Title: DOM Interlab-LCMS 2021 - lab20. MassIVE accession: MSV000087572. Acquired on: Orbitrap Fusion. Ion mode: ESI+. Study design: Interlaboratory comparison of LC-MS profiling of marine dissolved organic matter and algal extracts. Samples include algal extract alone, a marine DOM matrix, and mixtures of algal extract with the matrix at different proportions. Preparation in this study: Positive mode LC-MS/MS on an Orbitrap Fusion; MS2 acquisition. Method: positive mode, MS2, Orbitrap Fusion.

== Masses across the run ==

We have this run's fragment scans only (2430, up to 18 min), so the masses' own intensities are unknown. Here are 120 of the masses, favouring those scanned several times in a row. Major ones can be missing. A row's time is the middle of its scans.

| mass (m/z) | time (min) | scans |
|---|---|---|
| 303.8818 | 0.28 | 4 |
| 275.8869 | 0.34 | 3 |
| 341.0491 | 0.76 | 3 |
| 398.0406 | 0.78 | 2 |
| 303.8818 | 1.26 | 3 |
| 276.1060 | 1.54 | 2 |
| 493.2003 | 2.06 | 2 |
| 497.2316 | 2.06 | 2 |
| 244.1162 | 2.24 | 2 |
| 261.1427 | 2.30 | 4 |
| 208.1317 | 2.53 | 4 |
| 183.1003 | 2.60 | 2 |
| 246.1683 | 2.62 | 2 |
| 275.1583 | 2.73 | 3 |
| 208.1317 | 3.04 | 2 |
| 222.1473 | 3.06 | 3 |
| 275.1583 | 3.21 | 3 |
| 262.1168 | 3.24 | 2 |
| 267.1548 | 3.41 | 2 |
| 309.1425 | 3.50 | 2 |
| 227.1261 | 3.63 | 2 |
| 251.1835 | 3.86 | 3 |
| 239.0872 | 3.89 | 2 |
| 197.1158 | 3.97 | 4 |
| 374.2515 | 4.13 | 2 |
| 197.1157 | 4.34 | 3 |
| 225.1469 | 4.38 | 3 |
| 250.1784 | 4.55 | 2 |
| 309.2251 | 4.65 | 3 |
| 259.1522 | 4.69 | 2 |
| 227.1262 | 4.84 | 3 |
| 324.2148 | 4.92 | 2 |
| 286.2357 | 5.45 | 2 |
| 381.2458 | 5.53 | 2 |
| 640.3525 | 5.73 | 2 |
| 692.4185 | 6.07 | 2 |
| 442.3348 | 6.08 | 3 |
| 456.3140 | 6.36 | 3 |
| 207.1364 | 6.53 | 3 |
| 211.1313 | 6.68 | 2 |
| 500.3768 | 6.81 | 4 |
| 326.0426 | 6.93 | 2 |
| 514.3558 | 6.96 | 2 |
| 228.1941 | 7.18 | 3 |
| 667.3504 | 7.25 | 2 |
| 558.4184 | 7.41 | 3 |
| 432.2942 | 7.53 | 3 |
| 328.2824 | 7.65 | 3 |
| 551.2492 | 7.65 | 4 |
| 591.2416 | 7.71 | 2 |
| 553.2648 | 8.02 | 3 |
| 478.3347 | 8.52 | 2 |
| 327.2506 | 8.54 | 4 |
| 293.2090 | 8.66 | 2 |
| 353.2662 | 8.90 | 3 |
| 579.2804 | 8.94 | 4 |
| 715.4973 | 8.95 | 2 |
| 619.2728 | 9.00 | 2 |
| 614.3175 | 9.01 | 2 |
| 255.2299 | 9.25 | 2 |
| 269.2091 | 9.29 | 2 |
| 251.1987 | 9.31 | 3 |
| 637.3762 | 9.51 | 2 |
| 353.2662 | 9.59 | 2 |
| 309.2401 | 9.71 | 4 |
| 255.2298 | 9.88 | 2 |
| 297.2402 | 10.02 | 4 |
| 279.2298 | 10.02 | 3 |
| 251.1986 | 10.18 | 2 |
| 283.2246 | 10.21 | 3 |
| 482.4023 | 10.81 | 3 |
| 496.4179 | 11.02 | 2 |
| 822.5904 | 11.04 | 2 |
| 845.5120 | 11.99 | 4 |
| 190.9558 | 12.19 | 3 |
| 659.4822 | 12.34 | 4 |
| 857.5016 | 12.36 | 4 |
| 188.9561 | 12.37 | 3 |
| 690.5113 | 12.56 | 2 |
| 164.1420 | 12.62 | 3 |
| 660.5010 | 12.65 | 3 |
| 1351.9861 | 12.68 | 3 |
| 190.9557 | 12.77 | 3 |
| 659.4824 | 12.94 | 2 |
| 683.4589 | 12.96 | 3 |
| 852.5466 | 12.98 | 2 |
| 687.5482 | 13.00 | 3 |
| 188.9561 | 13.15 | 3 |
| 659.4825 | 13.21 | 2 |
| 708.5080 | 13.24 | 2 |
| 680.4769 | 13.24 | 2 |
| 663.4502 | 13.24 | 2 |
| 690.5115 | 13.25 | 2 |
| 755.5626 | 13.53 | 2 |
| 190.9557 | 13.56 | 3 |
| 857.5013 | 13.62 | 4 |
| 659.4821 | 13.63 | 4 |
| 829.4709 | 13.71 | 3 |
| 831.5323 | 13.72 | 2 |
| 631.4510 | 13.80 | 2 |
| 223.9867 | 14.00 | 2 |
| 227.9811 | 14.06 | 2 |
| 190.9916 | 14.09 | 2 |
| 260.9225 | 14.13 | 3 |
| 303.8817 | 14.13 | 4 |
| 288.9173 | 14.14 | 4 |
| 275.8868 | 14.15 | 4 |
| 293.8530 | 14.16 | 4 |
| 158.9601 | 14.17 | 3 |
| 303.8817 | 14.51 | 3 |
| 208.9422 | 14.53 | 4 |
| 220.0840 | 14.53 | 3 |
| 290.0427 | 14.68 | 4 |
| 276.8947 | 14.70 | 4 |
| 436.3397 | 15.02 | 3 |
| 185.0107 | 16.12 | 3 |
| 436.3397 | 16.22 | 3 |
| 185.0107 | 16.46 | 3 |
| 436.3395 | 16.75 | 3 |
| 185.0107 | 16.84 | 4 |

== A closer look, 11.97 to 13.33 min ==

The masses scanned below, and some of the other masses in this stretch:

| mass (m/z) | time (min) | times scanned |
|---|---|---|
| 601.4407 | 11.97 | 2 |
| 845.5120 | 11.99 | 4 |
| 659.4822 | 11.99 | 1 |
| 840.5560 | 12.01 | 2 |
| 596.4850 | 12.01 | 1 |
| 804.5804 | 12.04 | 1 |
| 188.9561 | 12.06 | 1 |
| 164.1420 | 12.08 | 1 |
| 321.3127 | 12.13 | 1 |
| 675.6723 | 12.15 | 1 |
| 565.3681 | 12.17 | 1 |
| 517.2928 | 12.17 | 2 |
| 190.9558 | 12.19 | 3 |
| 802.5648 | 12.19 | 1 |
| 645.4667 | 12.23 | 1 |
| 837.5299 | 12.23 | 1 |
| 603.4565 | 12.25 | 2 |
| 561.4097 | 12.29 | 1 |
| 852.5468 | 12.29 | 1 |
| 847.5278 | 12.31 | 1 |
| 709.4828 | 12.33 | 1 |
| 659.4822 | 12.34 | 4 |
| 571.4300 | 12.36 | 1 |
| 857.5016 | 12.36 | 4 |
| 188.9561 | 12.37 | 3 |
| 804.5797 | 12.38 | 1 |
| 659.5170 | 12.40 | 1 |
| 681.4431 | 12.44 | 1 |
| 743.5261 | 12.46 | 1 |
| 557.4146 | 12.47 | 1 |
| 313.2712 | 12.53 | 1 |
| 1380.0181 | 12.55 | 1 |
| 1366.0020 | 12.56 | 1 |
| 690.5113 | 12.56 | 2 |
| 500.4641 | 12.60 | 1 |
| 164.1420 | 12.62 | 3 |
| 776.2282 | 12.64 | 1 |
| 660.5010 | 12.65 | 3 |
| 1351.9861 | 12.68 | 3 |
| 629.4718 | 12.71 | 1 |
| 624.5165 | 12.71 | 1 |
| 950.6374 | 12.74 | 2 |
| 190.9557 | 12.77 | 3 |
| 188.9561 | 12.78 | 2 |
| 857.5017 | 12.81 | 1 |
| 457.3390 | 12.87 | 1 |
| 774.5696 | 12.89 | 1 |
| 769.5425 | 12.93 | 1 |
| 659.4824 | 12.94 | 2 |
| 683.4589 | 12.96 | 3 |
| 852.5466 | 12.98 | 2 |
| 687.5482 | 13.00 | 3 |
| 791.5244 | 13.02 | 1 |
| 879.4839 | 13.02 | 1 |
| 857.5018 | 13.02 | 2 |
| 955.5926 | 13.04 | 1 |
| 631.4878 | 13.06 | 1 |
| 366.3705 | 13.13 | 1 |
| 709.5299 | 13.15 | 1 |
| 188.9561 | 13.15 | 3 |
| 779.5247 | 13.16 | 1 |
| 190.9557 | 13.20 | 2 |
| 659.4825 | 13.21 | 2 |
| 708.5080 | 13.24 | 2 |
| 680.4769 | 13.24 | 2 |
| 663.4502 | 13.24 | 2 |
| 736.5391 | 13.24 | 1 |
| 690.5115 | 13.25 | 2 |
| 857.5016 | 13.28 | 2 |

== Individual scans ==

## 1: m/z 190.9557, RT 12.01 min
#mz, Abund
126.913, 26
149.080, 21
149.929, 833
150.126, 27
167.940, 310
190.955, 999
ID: Likely inorganic or metal-containing ion.

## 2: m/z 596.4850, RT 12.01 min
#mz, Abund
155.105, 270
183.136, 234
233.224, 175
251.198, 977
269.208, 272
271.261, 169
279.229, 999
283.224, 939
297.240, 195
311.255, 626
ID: Tentative formulas, best first: C35H66NO6+ 0.69. If right, neutral C35H62O6, [M+NH4]+. Assuming C35H66NO6+: peaks explained: 311.255 C19H35O3+, 297.240 C18H33O3+, 283.224 C17H31O3+, 279.229 C18H31O2+, 271.261 C17H35O2+, 269.208 C16H29O3+, 251.198 C16H27O2+, 233.224 C17H29+, 183.136 C11H19O2+, 155.105 C9H15O2+.

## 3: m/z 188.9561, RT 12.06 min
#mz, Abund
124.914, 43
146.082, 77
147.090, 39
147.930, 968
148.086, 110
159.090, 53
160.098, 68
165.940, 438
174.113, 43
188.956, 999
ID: Unknown.

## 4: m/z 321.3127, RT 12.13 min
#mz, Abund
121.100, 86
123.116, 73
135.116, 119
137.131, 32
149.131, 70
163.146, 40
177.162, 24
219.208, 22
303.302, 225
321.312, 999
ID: Composition C22H41O+; not identified further.
Assigned peaks: 321.312 C22H41O+ precursor; 303.302 C22H39+ (H2O lost); 219.208 C16H27+; 177.162 C13H21+; 163.146 C12H19+; 149.131 C11H17+; 137.131 C10H17+; 135.116 C10H15+; 123.116 C9H15+; 121.100 C9H13+

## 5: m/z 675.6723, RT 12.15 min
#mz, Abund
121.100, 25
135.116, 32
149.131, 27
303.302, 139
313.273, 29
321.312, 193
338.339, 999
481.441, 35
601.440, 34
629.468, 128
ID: Composition C44H87N2O2+; not identified further.
Assigned peaks: 338.339 C22H44NO+; 321.312 C22H41O+; 303.302 C22H39+

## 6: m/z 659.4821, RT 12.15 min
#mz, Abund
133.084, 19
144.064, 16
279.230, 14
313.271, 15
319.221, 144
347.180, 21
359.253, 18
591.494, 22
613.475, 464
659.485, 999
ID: Precursor loses CH2O2 to 613.475. Tentative formulas, best first: C38H68NaO7+ 0.09.

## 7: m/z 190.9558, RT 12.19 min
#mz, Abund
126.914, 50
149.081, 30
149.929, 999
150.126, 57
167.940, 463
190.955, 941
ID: Likely inorganic or metal-containing ion.

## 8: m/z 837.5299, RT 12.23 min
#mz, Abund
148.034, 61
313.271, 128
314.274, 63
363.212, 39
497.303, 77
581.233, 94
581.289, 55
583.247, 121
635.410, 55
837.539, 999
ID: No confident match or formula.

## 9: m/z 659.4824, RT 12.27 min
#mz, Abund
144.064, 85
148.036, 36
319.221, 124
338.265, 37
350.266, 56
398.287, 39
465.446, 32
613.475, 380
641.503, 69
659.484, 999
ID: Precursor loses CH2O2 to 613.475. By mass alone: 144.064 C6H10NO3+.

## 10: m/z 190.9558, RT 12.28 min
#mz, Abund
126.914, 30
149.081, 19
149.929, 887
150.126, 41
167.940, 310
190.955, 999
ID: Likely inorganic or metal-containing ion.

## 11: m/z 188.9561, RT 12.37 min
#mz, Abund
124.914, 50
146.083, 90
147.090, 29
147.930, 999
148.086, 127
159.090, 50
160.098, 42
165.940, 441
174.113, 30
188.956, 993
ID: Not annotated.

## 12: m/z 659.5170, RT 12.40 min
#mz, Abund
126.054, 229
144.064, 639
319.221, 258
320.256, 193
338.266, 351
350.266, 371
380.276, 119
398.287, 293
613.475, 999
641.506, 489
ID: Precursor loses H2O to 641.506, C2H6O to 613.475. By mass alone: 144.064 C6H10NO3+, 126.054 C6H8NO2+.

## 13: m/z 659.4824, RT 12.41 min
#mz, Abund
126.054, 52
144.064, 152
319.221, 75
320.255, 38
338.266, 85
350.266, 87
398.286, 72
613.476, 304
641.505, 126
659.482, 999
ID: Precursor loses CH2O2 to 613.476. By mass alone: 144.064 C6H10NO3+, 126.054 C6H8NO2+.

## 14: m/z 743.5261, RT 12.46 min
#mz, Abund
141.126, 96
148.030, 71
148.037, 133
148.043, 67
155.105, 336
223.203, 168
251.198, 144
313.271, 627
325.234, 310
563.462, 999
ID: Precursor loses C6H12O6 to 563.462. By mass alone: 155.105 C9H15O2+, 141.126 C9H17O+.

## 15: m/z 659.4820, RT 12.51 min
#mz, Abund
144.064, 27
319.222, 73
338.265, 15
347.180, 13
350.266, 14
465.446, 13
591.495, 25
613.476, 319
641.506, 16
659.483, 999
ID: Precursor loses CH2O2 to 613.476. By mass alone: 144.064 C6H10NO3+.

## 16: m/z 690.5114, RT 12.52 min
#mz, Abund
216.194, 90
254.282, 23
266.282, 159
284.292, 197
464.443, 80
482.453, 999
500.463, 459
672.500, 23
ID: Probably HexCer 31:1;O4, C37H71NO10, as [M+H]+.
Assigned peaks: 500.463 C30H62NO4+; 482.453 C30H60NO3+; 464.443 C30H58NO2+; 284.292 C18H38NO+; 266.282 C18H36N+; 216.194 C12H26NO2+

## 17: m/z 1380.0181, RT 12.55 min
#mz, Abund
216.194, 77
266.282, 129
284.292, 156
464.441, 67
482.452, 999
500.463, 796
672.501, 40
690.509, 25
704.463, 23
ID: Elutes with scan 16, and together they fit one molecule, C37H71NO10, as [M+H]+ there and [2M+H]+ here. So this ion is probably C74H143N2O20+.
Assigned peaks: 500.463 C30H62NO4+; 482.452 C30H60NO3+; 464.441 C30H58NO2+; 284.292 C18H38NO+; 266.282 C18H36N+; 216.194 C12H26NO2+

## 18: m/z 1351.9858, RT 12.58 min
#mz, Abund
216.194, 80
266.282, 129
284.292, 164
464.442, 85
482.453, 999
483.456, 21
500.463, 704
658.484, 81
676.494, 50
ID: Tentative composition C72H139N2O20+. Another ion of the same compound would help confirm this.
Assigned peaks: 500.463 C30H62NO4+; 482.453 C30H60NO3+; 464.442 C30H58NO2+; 284.292 C18H38NO+; 266.282 C18H36N+; 216.194 C12H26NO2+

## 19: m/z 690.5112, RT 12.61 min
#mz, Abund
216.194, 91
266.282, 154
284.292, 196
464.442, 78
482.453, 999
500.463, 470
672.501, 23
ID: Probably HexCer 31:1;O4, C37H71NO10, as [M+H]+.
Assigned peaks: 500.463 C30H62NO4+; 482.453 C30H60NO3+; 464.442 C30H58NO2+; 284.292 C18H38NO+; 266.282 C18H36N+; 216.194 C12H26NO2+

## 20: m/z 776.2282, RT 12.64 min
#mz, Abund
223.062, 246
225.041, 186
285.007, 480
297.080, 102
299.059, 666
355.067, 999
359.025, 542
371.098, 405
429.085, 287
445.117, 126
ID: Likely siloxane background ion.

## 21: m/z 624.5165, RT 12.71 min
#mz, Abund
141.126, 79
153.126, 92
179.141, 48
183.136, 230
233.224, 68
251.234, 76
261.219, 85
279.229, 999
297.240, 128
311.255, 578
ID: By mass alone: 153.126 C10H17O+, 141.126 C9H17O+. Tentative formulas, best first: C37H70NO6+ 0.42.

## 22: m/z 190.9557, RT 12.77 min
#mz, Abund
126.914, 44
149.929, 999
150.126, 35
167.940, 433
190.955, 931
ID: Likely inorganic or metal-containing ion.

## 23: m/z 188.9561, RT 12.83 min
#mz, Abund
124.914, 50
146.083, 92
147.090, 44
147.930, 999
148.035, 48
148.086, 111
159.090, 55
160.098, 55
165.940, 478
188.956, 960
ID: Not annotated.

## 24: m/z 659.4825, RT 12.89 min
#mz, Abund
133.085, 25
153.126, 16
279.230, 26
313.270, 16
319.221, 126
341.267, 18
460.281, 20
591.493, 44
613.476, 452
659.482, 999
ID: Precursor loses CH2O2 to 613.476. By mass alone: 133.085 C6H13O3+.

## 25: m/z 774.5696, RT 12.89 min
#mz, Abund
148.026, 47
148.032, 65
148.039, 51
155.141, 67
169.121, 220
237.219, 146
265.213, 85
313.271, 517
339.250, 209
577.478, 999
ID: By mass alone: 169.121 C10H17O2+, 155.141 C10H19O+.

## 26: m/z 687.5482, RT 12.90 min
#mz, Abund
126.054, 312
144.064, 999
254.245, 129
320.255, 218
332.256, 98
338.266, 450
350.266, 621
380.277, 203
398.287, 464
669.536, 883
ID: Precursor loses H2O to 669.536. Tentative formulas, best first: C38H75N2O8+ 0.63. If right, neutral C38H74N2O8, [M+H]+. Assuming C38H75N2O8+: peaks explained: 669.536 C38H73N2O7+, 398.287 C22H40NO5+, 350.266 C21H36NO3+, 338.266 C20H36NO3+, 332.256 C21H34NO2+, 320.255 C20H34NO2+, 254.245 C16H32NO+, 144.064 C6H10NO3+, 126.054 C6H8NO2+.

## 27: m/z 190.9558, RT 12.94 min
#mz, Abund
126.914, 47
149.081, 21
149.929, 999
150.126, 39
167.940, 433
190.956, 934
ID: Likely inorganic or metal-containing ion.

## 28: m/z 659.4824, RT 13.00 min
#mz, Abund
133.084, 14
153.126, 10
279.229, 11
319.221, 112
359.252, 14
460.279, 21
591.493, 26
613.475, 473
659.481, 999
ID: Precursor loses CH2O2 to 613.475. Tentative formulas, best first: C38H68NaO7+ 0.08.

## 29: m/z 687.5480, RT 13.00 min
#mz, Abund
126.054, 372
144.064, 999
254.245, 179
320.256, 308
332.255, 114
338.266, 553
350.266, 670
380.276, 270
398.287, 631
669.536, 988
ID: Tentative composition C38H75N2O8+. This scan alone may not settle the call.
Assigned peaks: 669.536 C38H73N2O7+ (H2O lost); 398.287 C22H40NO5+; 350.266 C21H36NO3+; 338.266 C20H36NO3+; 332.255 C21H34NO2+; 320.256 C20H34NO2+; 254.245 C16H32NO+; 144.064 C6H10NO3+; 126.054 C6H8NO2+

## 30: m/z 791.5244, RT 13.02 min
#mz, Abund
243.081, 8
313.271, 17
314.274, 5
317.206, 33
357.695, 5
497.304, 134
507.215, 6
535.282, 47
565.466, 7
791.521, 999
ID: Tentative composition C43H76NaO11+.
Assigned peaks: 791.521 C43H76NaO11+ precursor; 535.282 C27H44NaO9+; 507.215 C24H36NaO10+; 497.304 C25H46NaO8+; 317.206 C18H30NaO3+; 313.271 C19H37O3+; 243.081 C9H16NaO6+

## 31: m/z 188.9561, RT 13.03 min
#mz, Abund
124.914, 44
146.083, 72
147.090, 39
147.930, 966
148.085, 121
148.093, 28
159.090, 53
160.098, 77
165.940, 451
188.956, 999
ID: No confident match or formula.

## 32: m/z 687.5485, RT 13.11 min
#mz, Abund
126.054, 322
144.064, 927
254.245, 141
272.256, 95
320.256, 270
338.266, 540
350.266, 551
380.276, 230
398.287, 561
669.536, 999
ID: Likely formula C38H74N2O8 ([M+H]+, ion C38H75N2O8+).
Assigned peaks: 669.536 C38H73N2O7+ (H2O lost); 398.287 C22H40NO5+; 350.266 C21H36NO3+; 338.266 C20H36NO3+; 320.256 C20H34NO2+; 272.256 C16H34NO2+; 254.245 C16H32NO+; 144.064 C6H10NO3+; 126.054 C6H8NO2+
Structure candidates for C38H74N2O8 [M+H]+, most likely first: CC(C)CCCCCCCCCCC(O)CC(=O)NC1C(O)OC(CO)C(O)C1NC(=O)CC(O)CCCCCCCCCCC(C)C (in silico) 0.06; CCCCCCCCCCCCCC(O)CC(=O)NC1C(O)OC(CO)C(O)C1NC(=O)CC(O)CCCCCCCCCCCCC (in silico) 0.05; none of these 0.89

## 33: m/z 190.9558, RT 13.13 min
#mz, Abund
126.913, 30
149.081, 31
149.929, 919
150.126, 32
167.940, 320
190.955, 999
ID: Likely inorganic or metal-containing ion.

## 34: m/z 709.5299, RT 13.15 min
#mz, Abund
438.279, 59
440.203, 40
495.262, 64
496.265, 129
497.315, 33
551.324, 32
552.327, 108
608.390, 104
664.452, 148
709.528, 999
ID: Tentative composition C38H74N2NaO8+. Another ion of the same compound would help confirm this.

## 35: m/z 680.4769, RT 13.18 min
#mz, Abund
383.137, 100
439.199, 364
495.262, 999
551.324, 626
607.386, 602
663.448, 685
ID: Likely Tris(2,4-di-tert-butylphenyl)phosphate, CC(C)(C)c1ccc(OP(=O)(Oc2ccc(C(C)(C)C)cc2C(C)(C)C)Oc2ccc(C(C)(C)C)cc2C(C)(C)C)c(C(C)(C)C)c1 (C42H63O4P, [M+NH4]+). Likely class: Organic phosphoric acids and derivatives.
Assigned peaks: 663.448 C42H64O4P+ (NH3 lost); 607.386 C38H56O4P+ (C4H11N lost); 551.324 C34H48O4P+; 495.262 C30H40O4P+; 439.199 C26H32O4P+; 383.137 C22H24O4P+
Structure candidates for C42H63O4P [M+NH4]+, most likely first: Tris(2,4-di-tert-butylphenyl)phosphate, CC(C)(C)c1ccc(OP(=O)(Oc2ccc(C(C)(C)C)cc2C(C)(C)C)Oc2ccc(C(C)(C)C)cc2C(C)(C)C)c(C(C)(C)C)c1 0.72; tris(3,5-ditert-butylphenyl) phosphate, CC(C)(C)c1cc(OP(=O)(Oc2cc(C(C)(C)C)cc(C(C)(C)C)c2)Oc2cc(C(C)(C)C)cc(C(C)(C)C)c2)cc(C(C)(C)C)c1 0.04; none of these 0.24

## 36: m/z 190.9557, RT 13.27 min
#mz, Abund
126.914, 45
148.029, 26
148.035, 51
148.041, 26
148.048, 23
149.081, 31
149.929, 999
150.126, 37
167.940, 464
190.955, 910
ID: Likely inorganic or metal-containing ion.

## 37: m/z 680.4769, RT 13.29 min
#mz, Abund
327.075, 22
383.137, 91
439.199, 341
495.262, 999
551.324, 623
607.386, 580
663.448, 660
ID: Likely Tris(2,4-di-tert-butylphenyl)phosphate, CC(C)(C)c1ccc(OP(=O)(Oc2ccc(C(C)(C)C)cc2C(C)(C)C)Oc2ccc(C(C)(C)C)cc2C(C)(C)C)c(C(C)(C)C)c1 (C42H63O4P, [M+NH4]+). Likely class: Organic phosphoric acids and derivatives.
Assigned peaks: 663.448 C42H64O4P+ (NH3 lost); 607.386 C38H56O4P+ (C4H11N lost); 551.324 C34H48O4P+; 495.262 C30H40O4P+; 439.199 C26H32O4P+; 383.137 C22H24O4P+
Structure candidates for C42H63O4P [M+NH4]+, most likely first: Tris(2,4-di-tert-butylphenyl)phosphate, CC(C)(C)c1ccc(OP(=O)(Oc2ccc(C(C)(C)C)cc2C(C)(C)C)Oc2ccc(C(C)(C)C)cc2C(C)(C)C)c(C(C)(C)C)c1 0.72; tris(3,5-ditert-butylphenyl) phosphate, CC(C)(C)c1cc(OP(=O)(Oc2cc(C(C)(C)C)cc(C(C)(C)C)c2)Oc2cc(C(C)(C)C)cc(C(C)(C)C)c2)cc(C(C)(C)C)c1 0.04; none of these 0.24

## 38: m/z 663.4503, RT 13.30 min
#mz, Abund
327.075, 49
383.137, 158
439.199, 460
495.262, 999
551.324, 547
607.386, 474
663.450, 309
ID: Appears at about the same time as scan 35, and together they fit one molecule, C42H63O4P, as [M+NH4]+ there and [M+H]+ here. Tris(2,4-di-tert-butylphenyl)phosphate, C42H63O4P, [M+H]+, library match (level 2). SMILES P(=O)(Oc1ccc(C(C)(C)C)cc1C(C)(C)C)(Oc1ccc(C(C)(C)C)cc1C(C)(C)C)Oc1ccc(C(C)(C)C)cc1C(C)(C)C.
Assigned peaks: 663.450 C42H64O4P+ precursor; 607.386 C38H56O4P+ (C4H8 lost); 551.324 C34H48O4P+; 495.262 C30H40O4P+; 439.199 C26H32O4P+; 383.137 C22H24O4P+

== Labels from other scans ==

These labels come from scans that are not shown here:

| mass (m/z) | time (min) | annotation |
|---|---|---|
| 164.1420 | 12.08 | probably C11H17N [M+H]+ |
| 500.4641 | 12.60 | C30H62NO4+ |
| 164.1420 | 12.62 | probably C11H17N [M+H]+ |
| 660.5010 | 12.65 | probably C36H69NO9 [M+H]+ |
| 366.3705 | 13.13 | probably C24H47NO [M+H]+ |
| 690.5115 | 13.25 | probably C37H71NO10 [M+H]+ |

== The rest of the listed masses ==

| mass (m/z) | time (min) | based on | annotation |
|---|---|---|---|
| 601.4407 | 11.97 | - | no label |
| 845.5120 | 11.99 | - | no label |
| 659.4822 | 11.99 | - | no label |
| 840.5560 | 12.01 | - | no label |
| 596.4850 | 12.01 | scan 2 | no label |
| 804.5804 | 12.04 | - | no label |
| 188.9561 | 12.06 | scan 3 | no label |
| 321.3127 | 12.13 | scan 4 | C22H41O+ |
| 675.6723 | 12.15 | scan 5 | C44H87N2O2+ |
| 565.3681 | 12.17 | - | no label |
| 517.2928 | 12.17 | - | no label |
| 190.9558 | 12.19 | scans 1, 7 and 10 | probably an inorganic or metal-containing ion |
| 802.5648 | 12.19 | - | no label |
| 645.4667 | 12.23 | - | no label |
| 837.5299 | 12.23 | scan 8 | no label |
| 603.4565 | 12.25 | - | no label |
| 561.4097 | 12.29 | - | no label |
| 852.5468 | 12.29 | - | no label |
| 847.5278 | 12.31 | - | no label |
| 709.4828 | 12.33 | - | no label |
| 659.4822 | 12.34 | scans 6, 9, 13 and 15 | no label |
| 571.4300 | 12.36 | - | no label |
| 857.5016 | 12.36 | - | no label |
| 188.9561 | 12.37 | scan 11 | no label |
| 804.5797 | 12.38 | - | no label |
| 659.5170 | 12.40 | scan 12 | no label |
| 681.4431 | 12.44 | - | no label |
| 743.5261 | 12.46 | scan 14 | no label |
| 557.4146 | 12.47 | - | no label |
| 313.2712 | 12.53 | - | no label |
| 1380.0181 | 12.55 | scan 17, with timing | probably [2M+H]+ of the molecule that gives 690.5113 (likely HexCer 31:1;O4) |
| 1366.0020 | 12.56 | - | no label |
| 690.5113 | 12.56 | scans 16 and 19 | likely HexCer 31:1;O4, C37H71NO10 [M+H]+ |
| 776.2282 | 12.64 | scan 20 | probably a siloxane background ion |
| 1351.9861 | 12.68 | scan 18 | tentatively C72H139N2O20+ |
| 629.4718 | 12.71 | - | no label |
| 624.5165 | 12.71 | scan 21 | no label |
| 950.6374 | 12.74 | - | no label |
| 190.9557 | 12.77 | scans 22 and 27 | probably an inorganic or metal-containing ion |
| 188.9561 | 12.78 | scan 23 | no label |
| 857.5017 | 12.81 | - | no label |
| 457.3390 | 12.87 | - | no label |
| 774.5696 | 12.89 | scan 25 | no label |
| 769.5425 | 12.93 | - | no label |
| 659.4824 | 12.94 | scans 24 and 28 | no label |
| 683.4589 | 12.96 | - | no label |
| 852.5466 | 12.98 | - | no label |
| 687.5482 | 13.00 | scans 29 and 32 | probably C38H74N2O8 [M+H]+ |
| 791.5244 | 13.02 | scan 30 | tentatively C43H76NaO11+ |
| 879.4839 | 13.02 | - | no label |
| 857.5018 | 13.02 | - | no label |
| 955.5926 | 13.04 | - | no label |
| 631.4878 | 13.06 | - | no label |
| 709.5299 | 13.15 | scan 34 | tentatively C38H74N2NaO8+ |
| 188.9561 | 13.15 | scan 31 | no label |
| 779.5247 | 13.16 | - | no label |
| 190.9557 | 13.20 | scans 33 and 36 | probably an inorganic or metal-containing ion |
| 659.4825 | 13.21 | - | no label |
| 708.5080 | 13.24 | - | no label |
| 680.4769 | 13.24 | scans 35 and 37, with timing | probably [M+NH4]+ of the molecule that gives 663.4502 (putatively Tris(2,4-di-tert-butylphenyl)phosphate), usually a lab contaminant |
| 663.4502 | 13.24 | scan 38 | putatively Tris(2,4-di-tert-butylphenyl)phosphate, C42H63O4P [M+H]+, usually a lab contaminant |
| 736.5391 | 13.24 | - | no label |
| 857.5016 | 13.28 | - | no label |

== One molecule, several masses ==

- At 12.56 min, 2 masses probably come from one molecule, likely HexCer 31:1;O4 (C37H71NO10): 690.5113 [M+H]+ and 1380.0181 [2M+H]+.
- At 13.24 min, 2 masses probably come from one molecule, putatively Tris(2,4-di-tert-butylphenyl)phosphate (C42H63O4P), usually a lab contaminant: 663.4502 [M+H]+ and 680.4769 [M+NH4]+.